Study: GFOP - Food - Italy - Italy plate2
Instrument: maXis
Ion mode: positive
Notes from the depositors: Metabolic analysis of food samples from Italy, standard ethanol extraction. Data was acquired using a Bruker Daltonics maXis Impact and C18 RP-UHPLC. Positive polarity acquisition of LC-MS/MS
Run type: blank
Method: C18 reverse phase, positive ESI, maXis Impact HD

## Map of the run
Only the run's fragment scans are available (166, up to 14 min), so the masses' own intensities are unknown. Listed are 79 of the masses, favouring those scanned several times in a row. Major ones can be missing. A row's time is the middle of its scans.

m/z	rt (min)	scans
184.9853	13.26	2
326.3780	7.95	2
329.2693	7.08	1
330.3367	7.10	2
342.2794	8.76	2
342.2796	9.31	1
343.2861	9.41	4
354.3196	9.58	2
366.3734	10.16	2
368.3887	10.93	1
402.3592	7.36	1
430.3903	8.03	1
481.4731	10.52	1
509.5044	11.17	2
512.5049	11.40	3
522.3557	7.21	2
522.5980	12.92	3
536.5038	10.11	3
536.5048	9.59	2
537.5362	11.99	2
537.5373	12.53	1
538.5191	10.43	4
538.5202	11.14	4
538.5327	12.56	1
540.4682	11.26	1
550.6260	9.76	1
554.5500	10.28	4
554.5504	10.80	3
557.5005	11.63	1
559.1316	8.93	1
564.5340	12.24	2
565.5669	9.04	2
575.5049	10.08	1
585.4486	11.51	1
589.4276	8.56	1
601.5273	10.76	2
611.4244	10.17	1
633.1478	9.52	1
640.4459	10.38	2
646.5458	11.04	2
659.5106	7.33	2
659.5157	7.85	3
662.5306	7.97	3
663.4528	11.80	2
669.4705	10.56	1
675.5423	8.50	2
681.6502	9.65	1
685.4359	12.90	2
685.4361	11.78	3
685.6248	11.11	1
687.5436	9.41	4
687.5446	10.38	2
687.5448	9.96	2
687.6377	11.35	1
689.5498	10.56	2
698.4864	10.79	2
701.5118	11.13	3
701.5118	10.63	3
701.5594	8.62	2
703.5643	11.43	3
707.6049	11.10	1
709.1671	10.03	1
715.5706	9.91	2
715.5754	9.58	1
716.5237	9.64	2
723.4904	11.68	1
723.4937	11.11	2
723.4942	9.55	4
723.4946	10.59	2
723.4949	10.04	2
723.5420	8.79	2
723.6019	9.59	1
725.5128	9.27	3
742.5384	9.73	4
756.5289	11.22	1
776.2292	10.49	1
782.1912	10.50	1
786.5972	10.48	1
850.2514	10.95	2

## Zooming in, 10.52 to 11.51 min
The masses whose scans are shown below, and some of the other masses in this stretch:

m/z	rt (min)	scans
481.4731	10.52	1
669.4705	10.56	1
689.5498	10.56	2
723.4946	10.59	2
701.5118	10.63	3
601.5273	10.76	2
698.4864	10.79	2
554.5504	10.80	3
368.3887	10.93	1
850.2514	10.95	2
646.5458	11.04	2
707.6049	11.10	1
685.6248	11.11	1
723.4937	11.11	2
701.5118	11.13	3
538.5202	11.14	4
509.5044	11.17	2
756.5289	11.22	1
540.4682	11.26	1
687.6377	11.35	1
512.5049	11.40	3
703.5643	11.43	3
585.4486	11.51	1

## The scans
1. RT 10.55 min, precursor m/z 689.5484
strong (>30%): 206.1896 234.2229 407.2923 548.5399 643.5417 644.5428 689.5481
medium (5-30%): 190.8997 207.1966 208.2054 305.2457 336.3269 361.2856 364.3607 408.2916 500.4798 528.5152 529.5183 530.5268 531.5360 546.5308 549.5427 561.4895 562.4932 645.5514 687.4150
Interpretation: Tentative formulas, best first: C38H77N2O6S+ 0.29. Precursor loses CH2O2 to 643.5417.

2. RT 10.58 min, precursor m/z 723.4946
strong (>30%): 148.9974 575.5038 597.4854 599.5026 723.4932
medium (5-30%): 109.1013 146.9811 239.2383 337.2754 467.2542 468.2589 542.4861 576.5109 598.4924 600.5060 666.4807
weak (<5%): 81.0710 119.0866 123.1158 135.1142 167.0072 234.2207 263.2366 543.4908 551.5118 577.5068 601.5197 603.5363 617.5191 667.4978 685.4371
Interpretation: Tentatively CCCCCC=CCC=CCCCCCCCC(=O)OCC(COP(=O)(O)OCC)OC(=O)CCCCCCCCCCCCCCC or a related isomer (C39H73O8P, [M+Na]+). (p = 0.52).
Assigned peaks: m/z 723.4932 C39H73NaO8P+ (precursor); m/z 601.5197 C37H70NaO4+; m/z 599.5026 C37H68NaO4+; m/z 598.4924 C37H67NaO4+•; m/z 467.2542 C23H41NaO6P+; m/z 337.2754 C21H37O3+; m/z 263.2366 C18H31O+; m/z 239.2383 C16H31O+; m/z 148.9974 C2H7NaO4P+; m/z 146.9811 C2H5NaO4P+; m/z 123.1158 C9H15+; m/z 109.1013 C8H13+

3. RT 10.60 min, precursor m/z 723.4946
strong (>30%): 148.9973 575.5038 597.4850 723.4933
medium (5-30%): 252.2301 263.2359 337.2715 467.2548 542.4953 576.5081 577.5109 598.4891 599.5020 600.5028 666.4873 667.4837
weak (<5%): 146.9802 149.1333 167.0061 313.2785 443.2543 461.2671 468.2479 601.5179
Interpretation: Tentatively CCCCCC=CCC=CCCCCCCCC(=O)OCC(COP(=O)(O)OCC)OC(=O)CCCCCCCCCCCCCCC or a related isomer (C39H73O8P, [M+Na]+). (p = 0.53). Class: Glycerophospholipids.
Assigned peaks: m/z 723.4933 C39H73NaO8P+ (precursor); m/z 601.5179 C37H70NaO4+; m/z 599.5020 C37H68NaO4+; m/z 467.2548 C23H41NaO6P+; m/z 149.1333 C11H17+; m/z 148.9973 C2H7NaO4P+

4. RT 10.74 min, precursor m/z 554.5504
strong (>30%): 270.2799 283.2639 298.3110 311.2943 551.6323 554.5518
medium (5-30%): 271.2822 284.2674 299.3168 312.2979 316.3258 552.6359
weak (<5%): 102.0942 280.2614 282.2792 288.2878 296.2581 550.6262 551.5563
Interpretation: Ion formula C35H72NO3+; adduct and structure open. (p = 0.96).
Assigned peaks: m/z 554.5518 C35H72NO3+ (precursor); m/z 311.2943 C20H39O2+; m/z 298.3110 C19H40NO+; m/z 288.2878 C17H38NO2+; m/z 283.2639 C18H35O2+; m/z 270.2799 C17H36NO+

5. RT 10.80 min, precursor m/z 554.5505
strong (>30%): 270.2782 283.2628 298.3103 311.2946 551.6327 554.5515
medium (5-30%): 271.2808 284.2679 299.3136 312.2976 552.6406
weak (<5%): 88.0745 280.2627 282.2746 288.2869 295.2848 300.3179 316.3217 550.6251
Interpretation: Ion formula C35H72NO3+; adduct and structure open. (p = 0.96).
Assigned peaks: m/z 554.5515 C35H72NO3+ (precursor); m/z 316.3217 C19H42NO2+; m/z 311.2946 C20H39O2+; m/z 298.3103 C19H40NO+; m/z 283.2628 C18H35O2+; m/z 270.2782 C17H36NO+

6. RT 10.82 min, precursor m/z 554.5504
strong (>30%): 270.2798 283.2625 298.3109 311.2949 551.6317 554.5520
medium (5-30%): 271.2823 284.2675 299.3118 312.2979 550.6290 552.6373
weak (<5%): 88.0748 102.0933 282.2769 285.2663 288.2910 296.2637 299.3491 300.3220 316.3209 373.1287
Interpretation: Ion formula C35H72NO3+; adduct and structure open. (p = 0.96).
Assigned peaks: m/z 554.5520 C35H72NO3+ (precursor); m/z 316.3209 C19H42NO2+; m/z 311.2949 C20H39O2+; m/z 298.3109 C19H40NO+; m/z 283.2625 C18H35O2+; m/z 270.2798 C17H36NO+

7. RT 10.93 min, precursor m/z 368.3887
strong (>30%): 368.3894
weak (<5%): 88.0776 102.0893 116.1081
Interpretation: Ion formula probably C24H50NO+. This spectrum alone may not be enough to confirm it.

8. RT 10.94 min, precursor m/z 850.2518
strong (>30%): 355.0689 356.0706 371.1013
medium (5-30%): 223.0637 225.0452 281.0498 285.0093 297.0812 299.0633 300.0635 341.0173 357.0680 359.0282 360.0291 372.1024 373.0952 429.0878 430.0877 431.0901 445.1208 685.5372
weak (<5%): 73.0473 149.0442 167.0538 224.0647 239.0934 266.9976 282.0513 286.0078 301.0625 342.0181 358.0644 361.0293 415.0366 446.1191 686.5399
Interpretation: Likely siloxane background ion. (p = 0.95)

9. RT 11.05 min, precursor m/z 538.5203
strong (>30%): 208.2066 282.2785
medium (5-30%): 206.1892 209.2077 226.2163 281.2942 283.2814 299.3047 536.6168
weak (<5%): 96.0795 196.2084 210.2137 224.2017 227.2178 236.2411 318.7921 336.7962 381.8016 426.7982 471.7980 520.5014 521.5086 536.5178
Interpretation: A weak lead: Cer 34:1;O2, C34H67NO3, [M+H]+. A better scan would help confirm this. (p = 0.52).
Assigned peaks: m/z 282.2785 C18H36NO+; m/z 226.2163 C14H28NO+; m/z 208.2066 C14H26N+; m/z 206.1892 C14H24N+

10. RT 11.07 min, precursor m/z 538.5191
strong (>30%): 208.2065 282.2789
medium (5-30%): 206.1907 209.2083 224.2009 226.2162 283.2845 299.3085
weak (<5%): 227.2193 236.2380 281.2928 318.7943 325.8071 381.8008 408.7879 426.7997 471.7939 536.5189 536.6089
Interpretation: A weak lead: Cer 34:1;O2, C34H67NO3, [M+H]+. (p = 0.51).
Assigned peaks: m/z 282.2789 C18H36NO+; m/z 226.2162 C14H28NO+; m/z 224.2009 C14H26NO+; m/z 208.2065 C14H26N+; m/z 206.1907 C14H24N+

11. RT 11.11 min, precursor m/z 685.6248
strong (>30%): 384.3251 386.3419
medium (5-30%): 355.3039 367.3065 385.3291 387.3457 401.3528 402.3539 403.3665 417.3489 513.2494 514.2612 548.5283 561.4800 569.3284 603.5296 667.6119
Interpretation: Ion formula probably C44H81N2O3+. (p = 0.59).
Ranked candidates for C44H80N2O3 [M+H]+: 26% CCCCCCCCCCCCCCCCCC(=O)NCc1cccc(CNC(=O)CCCCCCCCCCC(O)CCCCCC)c1; 74% something else
Assigned peaks: m/z 667.6119 C44H79N2O2+ (loss of H2O); m/z 417.3489 C26H45N2O2+; m/z 403.3665 C26H47N2O+; m/z 401.3528 C26H45N2O+; m/z 386.3419 C26H44NO+; m/z 384.3251 C26H42NO+

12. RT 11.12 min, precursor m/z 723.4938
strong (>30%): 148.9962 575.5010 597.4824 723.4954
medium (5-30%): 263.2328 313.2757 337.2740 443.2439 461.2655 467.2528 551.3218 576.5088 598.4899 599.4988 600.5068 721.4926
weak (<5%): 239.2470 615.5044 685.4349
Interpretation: Ion formula C39H73NaO8P+; adduct and structure open. (p = 0.98). Class: Glycerophospholipids.
Assigned peaks: m/z 599.4988 C37H68NaO4+; m/z 598.4899 C37H67NaO4+•; m/z 467.2528 C23H41NaO6P+; m/z 337.2740 C21H37O3+; m/z 263.2328 C16H32NaO+

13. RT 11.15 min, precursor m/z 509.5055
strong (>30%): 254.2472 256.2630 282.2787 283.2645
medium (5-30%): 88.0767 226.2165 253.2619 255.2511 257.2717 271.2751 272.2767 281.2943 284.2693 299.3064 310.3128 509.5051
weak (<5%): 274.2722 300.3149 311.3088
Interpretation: Likely formula C32H64N2O2 ([M+H]+, ion C32H65N2O2+). (p = 0.91). Class: Fatty Acyls.
Ranked candidates for C32H64N2O2 [M+H]+: 50% N-[2-(tetradecanoylamino)ethyl]hexadecanamide, CCCCCCCCCCCCCCCC(=O)NCCNC(=O)CCCCCCCCCCCCC; 50% something else
Assigned peaks: m/z 509.5051 C32H65N2O2+ (precursor); m/z 299.3064 C18H39N2O+; m/z 283.2645 C18H35O2+; m/z 282.2787 C18H36NO+; m/z 281.2943 C18H37N2+; m/z 274.2722 C16H36NO2+; m/z 271.2751 C16H35N2O+; m/z 256.2630 C16H34NO+; m/z 254.2472 C16H32NO+; m/z 226.2165 C14H28NO+; m/z 88.0767 C4H10NO+

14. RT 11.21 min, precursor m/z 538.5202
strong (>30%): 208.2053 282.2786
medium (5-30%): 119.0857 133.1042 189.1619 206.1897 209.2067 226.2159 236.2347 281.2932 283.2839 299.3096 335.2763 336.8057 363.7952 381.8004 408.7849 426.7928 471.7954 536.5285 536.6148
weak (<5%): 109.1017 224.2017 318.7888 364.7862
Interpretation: A weak lead: Cer 34:1;O2, C34H67NO3, [M+H]+. (p = 0.56).
Assigned peaks: m/z 282.2786 C18H36NO+; m/z 226.2159 C14H28NO+; m/z 224.2017 C14H26NO+; m/z 208.2053 C14H26N+; m/z 206.1897 C14H24N+; m/z 119.0857 C9H11+; m/z 109.1017 C8H13+

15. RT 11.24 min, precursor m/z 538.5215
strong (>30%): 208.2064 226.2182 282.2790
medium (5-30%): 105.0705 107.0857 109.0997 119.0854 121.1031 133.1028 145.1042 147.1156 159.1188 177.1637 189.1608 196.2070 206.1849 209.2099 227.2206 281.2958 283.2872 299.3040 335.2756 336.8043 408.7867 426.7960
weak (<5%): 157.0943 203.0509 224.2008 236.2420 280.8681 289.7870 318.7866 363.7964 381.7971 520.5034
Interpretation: A weak lead: Cer 34:1;O2, C34H67NO3, [M+H]+. (p = 0.57).
Assigned peaks: m/z 282.2790 C18H36NO+; m/z 224.2008 C14H26NO+; m/z 208.2064 C14H26N+; m/z 196.2070 C13H26N+; m/z 177.1637 C13H21+; m/z 119.0854 C9H11+; m/z 107.0857 C8H11+; m/z 105.0705 C8H9+

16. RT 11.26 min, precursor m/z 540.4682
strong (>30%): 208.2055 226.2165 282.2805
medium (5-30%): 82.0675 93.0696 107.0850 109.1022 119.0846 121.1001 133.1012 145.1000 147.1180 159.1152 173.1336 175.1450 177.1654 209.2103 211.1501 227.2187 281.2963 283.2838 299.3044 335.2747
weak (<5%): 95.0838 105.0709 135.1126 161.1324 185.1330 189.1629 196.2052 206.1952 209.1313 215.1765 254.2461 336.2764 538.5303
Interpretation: Fragments with one fitting formula: 133.1012 C10H13+, 107.0850 C8H11+, 93.0696 C7H9+.

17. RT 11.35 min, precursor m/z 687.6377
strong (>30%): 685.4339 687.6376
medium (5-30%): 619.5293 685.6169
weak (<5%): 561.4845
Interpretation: Ion formula C42H84N2NaO3+; adduct and structure open. This ion alone may not settle the call.

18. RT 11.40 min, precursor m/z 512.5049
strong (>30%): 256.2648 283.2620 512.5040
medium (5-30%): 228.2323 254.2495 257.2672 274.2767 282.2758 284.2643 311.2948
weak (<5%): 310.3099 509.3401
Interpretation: Ion formula C32H66NO3+; adduct and structure open. (p = 0.99).
Assigned peaks: m/z 512.5040 C32H66NO3+ (precursor); m/z 311.2948 C20H39O2+; m/z 310.3099 C20H40NO+; m/z 283.2620 C18H35O2+; m/z 256.2648 C16H34NO+; m/z 228.2323 C14H30NO+

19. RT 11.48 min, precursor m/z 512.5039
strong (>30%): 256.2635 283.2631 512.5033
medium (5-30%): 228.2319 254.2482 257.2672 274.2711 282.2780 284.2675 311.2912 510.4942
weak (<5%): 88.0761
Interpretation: Ion formula C32H66NO3+; adduct and structure open. (p = 0.94). Class: Fatty Acyls.
Assigned peaks: m/z 512.5033 C32H66NO3+ (precursor); m/z 283.2631 C18H35O2+; m/z 282.2780 C18H36NO+; m/z 256.2635 C16H34NO+; m/z 254.2482 C16H32NO+; m/z 228.2319 C14H30NO+; m/z 88.0761 C4H10NO+

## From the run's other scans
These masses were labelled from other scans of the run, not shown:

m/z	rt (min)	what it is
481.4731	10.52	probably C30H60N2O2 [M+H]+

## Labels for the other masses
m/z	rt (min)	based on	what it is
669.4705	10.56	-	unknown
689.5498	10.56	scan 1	unknown
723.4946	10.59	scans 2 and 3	tentatively CCCCCC=CCC=CCCCCCCCC(=O)OCC(COP(=O)(O)OCC)OC(=O)CCCCCCCCCCCCCCC or an isomer, C39H73O8P [M+Na]+
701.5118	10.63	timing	probably [M+H]+ of the molecule that gives 723.4946 (C39H73O8P)
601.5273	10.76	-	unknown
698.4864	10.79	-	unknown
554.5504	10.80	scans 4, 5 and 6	C35H72NO3+
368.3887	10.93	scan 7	tentatively C24H50NO+
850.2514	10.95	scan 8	probably a siloxane background ion
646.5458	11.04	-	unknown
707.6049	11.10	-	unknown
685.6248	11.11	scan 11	tentatively C44H81N2O3+
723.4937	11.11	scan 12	C39H73NaO8P+
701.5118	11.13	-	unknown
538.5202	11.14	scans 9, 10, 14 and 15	tentatively Cer 34:1;O2, C34H67NO3 [M+H]+
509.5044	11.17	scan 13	probably C32H64N2O2 [M+H]+
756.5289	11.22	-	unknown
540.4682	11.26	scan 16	unknown
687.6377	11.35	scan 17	probably C42H84N2NaO3+
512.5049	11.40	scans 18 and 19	C32H66NO3+
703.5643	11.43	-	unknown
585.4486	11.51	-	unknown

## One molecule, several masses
- At 10.59 min, 2 masses probably come from one molecule, tentatively CCCCCC=CCC=CCCCCCCCC(=O)OCC(COP(=O)(O)OCC)OC(=O)CCCCCCCCCCCCCCC or an isomer (C39H73O8P): 723.4946 [M+Na]+ and 701.5118 [M+H]+.